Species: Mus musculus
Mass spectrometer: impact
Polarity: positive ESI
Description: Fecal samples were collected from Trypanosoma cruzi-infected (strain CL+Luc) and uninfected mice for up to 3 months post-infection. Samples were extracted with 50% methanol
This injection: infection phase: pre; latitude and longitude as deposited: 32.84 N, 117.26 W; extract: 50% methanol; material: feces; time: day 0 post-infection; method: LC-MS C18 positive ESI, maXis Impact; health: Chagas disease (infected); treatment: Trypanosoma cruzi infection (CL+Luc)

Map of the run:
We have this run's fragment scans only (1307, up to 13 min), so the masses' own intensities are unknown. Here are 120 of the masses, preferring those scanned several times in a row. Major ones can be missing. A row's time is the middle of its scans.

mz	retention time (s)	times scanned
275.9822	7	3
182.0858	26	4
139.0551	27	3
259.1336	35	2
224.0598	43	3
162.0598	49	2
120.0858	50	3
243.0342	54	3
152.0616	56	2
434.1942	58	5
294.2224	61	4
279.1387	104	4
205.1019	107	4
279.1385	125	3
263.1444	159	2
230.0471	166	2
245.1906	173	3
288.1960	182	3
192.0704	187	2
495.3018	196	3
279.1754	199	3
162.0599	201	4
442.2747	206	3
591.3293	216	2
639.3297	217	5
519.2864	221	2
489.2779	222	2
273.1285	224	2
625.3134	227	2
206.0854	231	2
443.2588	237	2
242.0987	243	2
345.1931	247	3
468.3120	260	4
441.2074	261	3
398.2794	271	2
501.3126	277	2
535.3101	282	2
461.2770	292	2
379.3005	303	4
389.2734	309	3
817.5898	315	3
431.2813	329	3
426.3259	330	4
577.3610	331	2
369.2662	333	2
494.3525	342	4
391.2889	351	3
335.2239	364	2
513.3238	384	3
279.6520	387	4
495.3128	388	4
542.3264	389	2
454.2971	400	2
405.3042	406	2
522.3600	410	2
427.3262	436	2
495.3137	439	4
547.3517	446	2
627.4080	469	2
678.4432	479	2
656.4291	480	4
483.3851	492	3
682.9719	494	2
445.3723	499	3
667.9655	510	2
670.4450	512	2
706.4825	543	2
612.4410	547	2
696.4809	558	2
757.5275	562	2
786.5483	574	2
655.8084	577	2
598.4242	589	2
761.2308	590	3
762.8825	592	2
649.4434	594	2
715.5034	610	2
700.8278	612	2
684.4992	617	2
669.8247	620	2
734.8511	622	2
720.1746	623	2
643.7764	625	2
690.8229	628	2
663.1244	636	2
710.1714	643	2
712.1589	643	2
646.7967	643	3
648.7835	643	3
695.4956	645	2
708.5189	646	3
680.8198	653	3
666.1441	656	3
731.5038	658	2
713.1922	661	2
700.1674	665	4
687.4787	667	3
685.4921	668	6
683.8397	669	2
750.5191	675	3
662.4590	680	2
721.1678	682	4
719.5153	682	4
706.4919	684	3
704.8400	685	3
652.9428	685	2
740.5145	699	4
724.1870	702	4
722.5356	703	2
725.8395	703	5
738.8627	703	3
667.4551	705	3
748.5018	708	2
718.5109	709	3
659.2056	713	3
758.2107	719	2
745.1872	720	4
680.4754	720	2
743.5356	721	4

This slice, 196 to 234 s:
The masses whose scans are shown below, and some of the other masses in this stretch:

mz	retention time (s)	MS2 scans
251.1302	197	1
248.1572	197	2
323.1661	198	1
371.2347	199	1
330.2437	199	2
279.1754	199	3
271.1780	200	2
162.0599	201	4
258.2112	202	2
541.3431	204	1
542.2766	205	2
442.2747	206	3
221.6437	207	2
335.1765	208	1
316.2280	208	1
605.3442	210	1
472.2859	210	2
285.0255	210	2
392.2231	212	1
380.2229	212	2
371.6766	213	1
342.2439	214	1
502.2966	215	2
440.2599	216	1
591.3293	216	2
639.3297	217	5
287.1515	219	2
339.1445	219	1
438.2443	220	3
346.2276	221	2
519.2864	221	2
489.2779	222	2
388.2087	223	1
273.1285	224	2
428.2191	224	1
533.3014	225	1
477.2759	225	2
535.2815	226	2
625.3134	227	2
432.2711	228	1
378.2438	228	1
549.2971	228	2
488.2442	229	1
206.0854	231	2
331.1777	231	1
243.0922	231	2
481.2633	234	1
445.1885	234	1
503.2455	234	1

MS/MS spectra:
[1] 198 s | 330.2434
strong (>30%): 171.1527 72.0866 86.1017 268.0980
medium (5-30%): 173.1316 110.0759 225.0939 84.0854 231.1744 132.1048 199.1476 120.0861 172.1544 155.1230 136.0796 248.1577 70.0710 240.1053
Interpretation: Best ion formula, uncertain: C16H32N3O4+. A better scan would help confirm this. Some main peaks are unassigned, so the spectrum may be mixed.

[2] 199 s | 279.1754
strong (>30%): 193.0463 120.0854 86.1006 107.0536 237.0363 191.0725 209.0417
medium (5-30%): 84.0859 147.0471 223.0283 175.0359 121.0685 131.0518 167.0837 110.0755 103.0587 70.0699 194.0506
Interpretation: Best ion formula, uncertain: C20H23O+. Possibly formed in the source. Some main peaks are unassigned, so the spectrum may be mixed.

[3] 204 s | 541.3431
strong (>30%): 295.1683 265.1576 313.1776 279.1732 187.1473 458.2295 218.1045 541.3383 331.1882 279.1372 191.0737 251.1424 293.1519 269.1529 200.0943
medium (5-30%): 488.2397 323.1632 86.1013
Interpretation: Best ion formula, uncertain: C30H45N4O5+. A better scan would help confirm this.
Fragment ions:
  200.0943 C9H14NO4+
  218.1045 C9H16NO5+
  265.1576 C14H21N2O3+
  279.1732 C15H23N2O3+
  293.1519 C15H21N2O4+
  313.1776 C15H25N2O5+
  541.3383 C30H45N4O5+ precursor

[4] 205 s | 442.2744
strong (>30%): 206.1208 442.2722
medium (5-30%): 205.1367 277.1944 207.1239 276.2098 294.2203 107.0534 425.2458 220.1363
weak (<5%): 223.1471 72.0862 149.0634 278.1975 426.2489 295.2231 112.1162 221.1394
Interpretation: Likely formula C25H35N3O4 ([M+H]+, ion C25H36N3O4+). Class: Phenols.
Fragment ions:
  205.1367 C12H17N2O+
  206.1208 C12H16NO2+
  220.1363 C13H18NO2+
  223.1471 C12H19N2O2+
  276.2098 C16H26N3O+
  294.2203 C16H28N3O2+
  425.2458 C25H33N2O4+ (loss of NH3)
  442.2722 C25H36N3O4+ precursor
Ranked candidates for C25H35N3O4 [M+H]+:
  NCCCCN(CCCNC(=O)CCc1ccc(O)cc1)C(=O)CCc1ccc(O)cc1 (in silico) 0.11
  O=C(CCc1ccc(O)cc1)NCCCCNCCCNC(=O)CCc1ccc(O)cc1 (in silico) 0.05
  something else 0.84

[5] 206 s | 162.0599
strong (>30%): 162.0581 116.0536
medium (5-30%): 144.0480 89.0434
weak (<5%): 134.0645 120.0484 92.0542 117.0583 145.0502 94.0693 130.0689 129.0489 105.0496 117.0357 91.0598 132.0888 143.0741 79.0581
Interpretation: The ion is C6H12NO2S+. A better scan would help confirm this.
Fragment ions:
  89.0434 C4H9S+ (loss of C2H3NO2)
  92.0542 C3H10NS+ (loss of C3H2O2)
  116.0536 C5H10NS+ (loss of CH2O2)
  120.0484 C4H10NOS+ (loss of C2H2O)
  134.0645 C5H12NOS+ (loss of CO)
  144.0480 C6H10NOS+ (loss of H2O)
  162.0581 C6H12NO2S+ precursor

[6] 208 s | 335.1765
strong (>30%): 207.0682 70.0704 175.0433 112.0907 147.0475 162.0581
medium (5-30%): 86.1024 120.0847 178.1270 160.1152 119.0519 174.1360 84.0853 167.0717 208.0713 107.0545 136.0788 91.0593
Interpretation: Best ion formula, uncertain: C16H23N4O4+. Some main peaks are unassigned, so the spectrum may be mixed.

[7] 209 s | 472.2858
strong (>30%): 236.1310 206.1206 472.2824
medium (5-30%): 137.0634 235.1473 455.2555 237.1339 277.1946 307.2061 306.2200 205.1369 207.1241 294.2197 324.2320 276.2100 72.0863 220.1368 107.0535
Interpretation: Best ion formula, uncertain: C26H38N3O5+.
Fragment ions:
  206.1206 C12H16NO2+
  236.1310 C13H18NO3+
  276.2100 C16H26N3O+
  294.2197 C16H28N3O2+
  306.2200 C17H28N3O2+
  455.2555 C26H35N2O5+ (loss of NH3)
  472.2824 C26H38N3O5+ precursor
Ranked candidates for C26H37N3O5 [M+H]+:
  COc1cc(CCC(=O)NCCCN(CCCCN)C(=O)CCc2ccc(O)cc2)ccc1O (in silico) 0.07
  COc1cc(CCC(=O)NCCCCNCCCNC(=O)CCc2ccc(O)cc2)ccc1O (in silico) 0.03
  something else 0.90

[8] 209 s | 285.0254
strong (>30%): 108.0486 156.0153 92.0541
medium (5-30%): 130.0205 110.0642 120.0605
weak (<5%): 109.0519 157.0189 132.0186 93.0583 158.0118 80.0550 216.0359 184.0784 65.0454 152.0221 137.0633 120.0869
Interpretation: Likely Sulfachloropyridazine, Nc1ccc(S(=O)(=O)Nc2ccc(Cl)nn2)cc1 (C10H9ClN4O2S, [M+H]+).

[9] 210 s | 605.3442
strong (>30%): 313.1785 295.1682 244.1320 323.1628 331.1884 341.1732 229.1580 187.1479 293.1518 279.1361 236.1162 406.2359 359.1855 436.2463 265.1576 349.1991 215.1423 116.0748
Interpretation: Likely formula C27H48N4O11 ([M+H]+, ion C27H49N4O11+). A better scan would help confirm this.
Fragment ions:
  187.1479 C14H19+
  265.1576 C14H21N2O3+
  279.1361 C14H19N2O4+
  293.1518 C15H21N2O4+
  295.1682 C15H23N2O4+
  313.1785 C15H25N2O5+
  323.1628 C16H23N2O5+
  331.1884 C15H27N2O6+
  341.1732 C16H25N2O6+
  349.1991 C15H29N2O7+
  359.1855 C16H27N2O7+

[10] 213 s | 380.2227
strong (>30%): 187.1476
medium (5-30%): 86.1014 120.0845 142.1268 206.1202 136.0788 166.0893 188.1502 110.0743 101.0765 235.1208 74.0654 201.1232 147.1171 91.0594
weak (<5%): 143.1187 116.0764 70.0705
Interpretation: Best ion formula, uncertain: C19H30N3O5+. A better scan would help confirm this.
Fragment ions:
  143.1187 C7H15N2O+
  147.1171 C11H15+
  187.1476 C14H19+
  201.1232 C9H17N2O3+
  206.1202 C12H16NO2+
Ranked candidates for C19H29N3O5 [M+H]+:
  Thr-Ile-Phe, CCC(C)C(NC(=O)C(N)C(C)O)C(=O)NC(Cc1ccccc1)C(=O)O 0.19
  Thr-Leu-Phe, CC(C)CC(NC(=O)C(N)C(C)O)C(=O)NC(Cc1ccccc1)C(=O)O 0.15
  Ile-Thr-Phe, CCC(C)C(N)C(=O)NC(C(=O)NC(Cc1ccccc1)C(=O)O)C(C)O 0.05
  Leu-Thr-Phe, CC(C)CC(N)C(=O)NC(C(=O)NC(Cc1ccccc1)C(=O)O)C(C)O 0.03
  something else 0.58

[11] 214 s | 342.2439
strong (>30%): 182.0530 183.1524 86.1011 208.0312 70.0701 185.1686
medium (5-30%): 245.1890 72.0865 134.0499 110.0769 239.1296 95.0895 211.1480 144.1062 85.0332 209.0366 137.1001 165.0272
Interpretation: Best ion formula, uncertain: C17H32N3O4+. A better scan would help confirm this. Some main peaks are unassigned, so the spectrum may be mixed.

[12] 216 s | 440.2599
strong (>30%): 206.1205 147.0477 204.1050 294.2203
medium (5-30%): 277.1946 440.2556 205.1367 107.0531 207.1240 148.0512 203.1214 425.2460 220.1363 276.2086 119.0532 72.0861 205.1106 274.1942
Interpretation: Likely formula C25H33N3O4 ([M+H]+, ion C25H34N3O4+). A better scan would help confirm this.
Fragment ions:
  204.1050 C12H14NO2+
  205.1367 C12H17N2O+
  206.1205 C12H16NO2+
  220.1363 C13H18NO2+
  274.1942 C16H24N3O+
  276.2086 C16H26N3O+
  294.2203 C16H28N3O2+
  440.2556 C25H34N3O4+ precursor

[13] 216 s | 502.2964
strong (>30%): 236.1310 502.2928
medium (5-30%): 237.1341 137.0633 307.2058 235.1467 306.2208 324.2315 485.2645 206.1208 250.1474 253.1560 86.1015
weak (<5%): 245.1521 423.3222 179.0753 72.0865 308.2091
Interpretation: Best ion formula, uncertain: C27H40N3O6+.
Fragment ions:
  235.1467 C13H19N2O2+
  236.1310 C13H18NO3+
  245.1521 C11H21N2O4+
  253.1560 C13H21N2O3+
  485.2645 C27H37N2O6+ (loss of NH3)
Ranked candidates for C27H39N3O6 [M+H]+:
  COc1cc(CCC(=O)NCCCN(CCCCN)C(=O)CCc2ccc(O)c(OC)c2)ccc1O (in silico) 0.09
  COc1cc(CCC(=O)NCCCCNCCCNC(=O)CCc2ccc(O)c(OC)c2)ccc1O (in silico) 0.04
  something else 0.87

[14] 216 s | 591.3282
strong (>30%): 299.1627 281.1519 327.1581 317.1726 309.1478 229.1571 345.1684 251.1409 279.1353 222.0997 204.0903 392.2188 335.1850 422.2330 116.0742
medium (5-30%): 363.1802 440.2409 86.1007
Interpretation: Likely formula C26H46N4O11 ([M+H]+, ion C26H47N4O11+).
Fragment ions:
  222.0997 C8H16NO6+
  229.1571 C11H21N2O3+
  251.1409 C13H19N2O3+
  279.1353 C14H19N2O4+
  281.1519 C14H21N2O4+
  299.1627 C14H23N2O5+
  317.1726 C14H25N2O6+
  327.1581 C15H23N2O6+
  345.1684 C15H25N2O7+
  363.1802 C15H27N2O8+
  440.2409 C21H34N3O7+

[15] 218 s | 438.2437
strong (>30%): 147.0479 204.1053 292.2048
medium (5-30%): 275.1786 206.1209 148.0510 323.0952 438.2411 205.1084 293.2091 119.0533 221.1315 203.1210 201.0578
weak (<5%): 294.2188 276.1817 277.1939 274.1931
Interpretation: Likely Dicoumaroyl Spermidine, O=C(C=Cc1ccc(O)cc1)NCCCCNCCCNC(=O)C=Cc1ccc(O)cc1 (C25H31N3O4, [M+H]+). Some main peaks are unassigned, so the spectrum may be mixed.

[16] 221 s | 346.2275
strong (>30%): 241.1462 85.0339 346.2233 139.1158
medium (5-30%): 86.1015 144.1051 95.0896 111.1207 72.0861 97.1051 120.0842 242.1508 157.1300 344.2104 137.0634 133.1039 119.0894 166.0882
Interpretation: Best ion formula, uncertain: C17H32NO6+. Some main peaks are unassigned, so the spectrum may be mixed.

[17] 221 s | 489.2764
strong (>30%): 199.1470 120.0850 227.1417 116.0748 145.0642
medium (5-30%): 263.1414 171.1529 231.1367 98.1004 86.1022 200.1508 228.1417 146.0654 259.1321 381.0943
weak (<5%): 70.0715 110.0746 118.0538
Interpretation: Best ion formula, uncertain: C25H37N4O6+.
Fragment ions:
  199.1470 C10H19N2O2+
  227.1417 C11H19N2O3+
  228.1417 C15H18NO+
  231.1367 C10H19N2O4+
  263.1414 C14H19N2O3+

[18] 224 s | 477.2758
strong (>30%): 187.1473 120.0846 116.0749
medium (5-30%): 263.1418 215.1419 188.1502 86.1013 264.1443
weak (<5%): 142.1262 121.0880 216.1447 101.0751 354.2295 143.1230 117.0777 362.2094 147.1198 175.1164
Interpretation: Best ion formula, uncertain: C24H37N4O6+. A better scan would help confirm this.

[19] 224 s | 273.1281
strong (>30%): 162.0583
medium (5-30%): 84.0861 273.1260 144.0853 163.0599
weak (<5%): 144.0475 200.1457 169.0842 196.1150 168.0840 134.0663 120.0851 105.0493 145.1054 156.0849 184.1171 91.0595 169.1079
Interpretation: Ranked ion formulas (unconfirmed): C12H21N2O3S+ 0.26.

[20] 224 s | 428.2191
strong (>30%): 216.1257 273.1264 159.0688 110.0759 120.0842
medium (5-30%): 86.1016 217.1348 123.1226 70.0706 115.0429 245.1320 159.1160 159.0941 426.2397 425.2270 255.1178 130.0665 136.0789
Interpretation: No annotation.

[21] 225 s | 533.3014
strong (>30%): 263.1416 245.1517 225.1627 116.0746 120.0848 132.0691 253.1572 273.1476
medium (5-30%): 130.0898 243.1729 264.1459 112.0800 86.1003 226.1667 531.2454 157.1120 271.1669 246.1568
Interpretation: Best ion formula, uncertain: C27H41N4O7+.
Fragment ions:
  225.1627 C12H21N2O2+
  243.1729 C12H23N2O3+
  245.1517 C11H21N2O4+
  253.1572 C13H21N2O3+
  263.1416 C14H19N2O3+
  271.1669 C13H23N2O4+

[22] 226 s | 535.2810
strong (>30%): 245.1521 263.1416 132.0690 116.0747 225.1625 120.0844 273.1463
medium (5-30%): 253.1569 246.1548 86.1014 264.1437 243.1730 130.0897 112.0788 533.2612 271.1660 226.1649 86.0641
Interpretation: Likely formula C26H38N4O8 ([M+H]+, ion C26H39N4O8+). Class: Polypeptides. A better scan would help confirm this.
Fragment ions:
  225.1625 C12H21N2O2+
  243.1730 C12H23N2O3+
  245.1521 C11H21N2O4+
  253.1569 C13H21N2O3+
  263.1416 C14H19N2O3+
  271.1660 C13H23N2O4+
  273.1463 C12H21N2O5+

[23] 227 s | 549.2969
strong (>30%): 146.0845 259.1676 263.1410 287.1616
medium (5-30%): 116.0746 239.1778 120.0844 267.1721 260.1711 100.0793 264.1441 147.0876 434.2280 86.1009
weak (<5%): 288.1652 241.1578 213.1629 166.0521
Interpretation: Best ion formula, uncertain: C27H41N4O8+. A better scan would help confirm this.
Fragment ions:
  166.0521 C8H8NO3+
  213.1629 C11H21N2O2+
  239.1778 C13H23N2O2+
  241.1578 C12H21N2O3+
  259.1676 C12H23N2O4+
  263.1410 C14H19N2O3+
  267.1721 C14H23N2O3+
  287.1616 C13H23N2O5+
  434.2280 C22H32N3O6+

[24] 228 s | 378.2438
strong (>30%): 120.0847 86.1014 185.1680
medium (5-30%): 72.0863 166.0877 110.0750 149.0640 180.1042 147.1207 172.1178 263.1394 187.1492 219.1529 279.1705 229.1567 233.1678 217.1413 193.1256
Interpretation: Best ion formula, uncertain: C20H32N3O4+. A better scan would help confirm this. Some main peaks are unassigned, so the spectrum may be mixed.

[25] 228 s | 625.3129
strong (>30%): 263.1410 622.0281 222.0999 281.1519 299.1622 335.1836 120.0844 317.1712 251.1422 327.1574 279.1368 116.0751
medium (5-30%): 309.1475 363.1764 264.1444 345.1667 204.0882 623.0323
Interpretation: Likely formula C29H44N4O11 ([M+H]+, ion C29H45N4O11+).
Fragment ions:
  204.0882 C8H14NO5+
  222.0999 C8H16NO6+
  263.1410 C14H19N2O3+
  279.1368 C14H19N2O4+
  281.1519 C14H21N2O4+
  299.1622 C14H23N2O5+
  327.1574 C15H23N2O6+
Ranked candidates for C29H44N4O11 [M+H]+:
  CC(C)CC(NC(=O)C(CO)NCC(=O)C(O)C(O)C(O)CO)C(=O)NC(Cc1ccccc1)C(=O)N1CCCC1C(=O)O (in silico) 0.08
  CCC(C)C(NC(=O)C(CO)NCC(=O)C(O)C(O)C(O)CO)C(=O)NC(Cc1ccccc1)C(=O)N1CCCC1C(=O)O (in silico) 0.06
  something else 0.86

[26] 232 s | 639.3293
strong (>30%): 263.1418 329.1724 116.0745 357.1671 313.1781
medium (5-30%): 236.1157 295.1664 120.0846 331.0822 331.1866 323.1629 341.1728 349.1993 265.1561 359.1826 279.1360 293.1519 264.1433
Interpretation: Likely formula C30H46N4O11 ([M+H]+, ion C30H47N4O11+). A better scan would help confirm this.
Fragment ions:
  236.1157 C9H18NO6+
  263.1418 C14H19N2O3+
  265.1561 C14H21N2O3+
  279.1360 C14H19N2O4+
  293.1519 C15H21N2O4+
  295.1664 C15H23N2O4+
  313.1781 C15H25N2O5+
  323.1629 C16H23N2O5+
  329.1724 C15H25N2O6+
  341.1728 C16H25N2O6+
Ranked candidates for C30H46N4O11 [M+H]+:
  CC(C)CC(NC(=O)C(NCC(=O)C(O)C(O)C(O)CO)C(C)O)C(=O)NC(Cc1ccccc1)C(=O)N1CCCC1C(=O)O (in silico) 0.06
  CCC(C)C(NC(=O)C(NCC(=O)C(O)C(O)C(O)CO)C(C)O)C(=O)NC(Cc1ccccc1)C(=O)N1CCCC1C(=O)O (in silico) 0.05
  something else 0.89

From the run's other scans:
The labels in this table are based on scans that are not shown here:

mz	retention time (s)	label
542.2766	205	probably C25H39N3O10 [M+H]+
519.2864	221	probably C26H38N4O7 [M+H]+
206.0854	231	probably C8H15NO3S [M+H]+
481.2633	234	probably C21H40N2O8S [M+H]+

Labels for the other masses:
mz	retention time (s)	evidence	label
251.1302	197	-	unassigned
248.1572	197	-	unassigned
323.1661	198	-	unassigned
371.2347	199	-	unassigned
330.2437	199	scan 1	tentatively C16H32N3O4+ (the spectrum may be mixed)
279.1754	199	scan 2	tentatively C20H23O+ (the spectrum may be mixed)
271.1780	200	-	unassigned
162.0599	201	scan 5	probably C6H12NO2S+
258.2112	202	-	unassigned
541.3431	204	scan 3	tentatively C30H45N4O5+
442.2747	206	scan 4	probably C25H35N3O4 [M+H]+
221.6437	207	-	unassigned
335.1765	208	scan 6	tentatively C16H23N4O4+ (the spectrum may be mixed)
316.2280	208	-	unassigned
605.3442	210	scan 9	probably C27H48N4O11 [M+H]+
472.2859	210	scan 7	tentatively C26H38N3O5+
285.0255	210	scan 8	likely Sulfachloropyridazine, C10H9ClN4O2S [M+H]+, often an added standard
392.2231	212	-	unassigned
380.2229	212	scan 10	tentatively C19H30N3O5+
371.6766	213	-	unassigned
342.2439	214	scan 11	tentatively C17H32N3O4+ (the spectrum may be mixed)
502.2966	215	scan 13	tentatively C27H40N3O6+
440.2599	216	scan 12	probably C25H33N3O4 [M+H]+
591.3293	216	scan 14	probably C26H46N4O11 [M+H]+
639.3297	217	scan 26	probably C30H46N4O11 [M+H]+
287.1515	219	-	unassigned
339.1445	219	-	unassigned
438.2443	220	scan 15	likely Dicoumaroyl Spermidine, C25H31N3O4 [M+H]+ (the spectrum may be mixed)
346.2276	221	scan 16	tentatively C17H32NO6+ (the spectrum may be mixed)
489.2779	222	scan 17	tentatively C25H37N4O6+
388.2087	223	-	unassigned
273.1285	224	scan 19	unassigned
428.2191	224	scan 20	unassigned
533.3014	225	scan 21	tentatively C27H41N4O7+
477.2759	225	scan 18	tentatively C24H37N4O6+
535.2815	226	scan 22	probably C26H38N4O8 [M+H]+
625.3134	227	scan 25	probably C29H44N4O11 [M+H]+
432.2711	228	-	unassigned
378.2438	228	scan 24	tentatively C20H32N3O4+ (the spectrum may be mixed)
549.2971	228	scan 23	tentatively C27H41N4O8+
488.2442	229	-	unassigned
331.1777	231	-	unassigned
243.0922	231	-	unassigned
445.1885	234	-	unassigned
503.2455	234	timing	probably [M+Na]+ of the molecule that gives 481.2633 (C21H40N2O8S)

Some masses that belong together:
- At 234 s, 2 masses probably come from one molecule, C21H40N2O8S: 481.2633 [M+H]+ and 503.2455 [M+Na]+.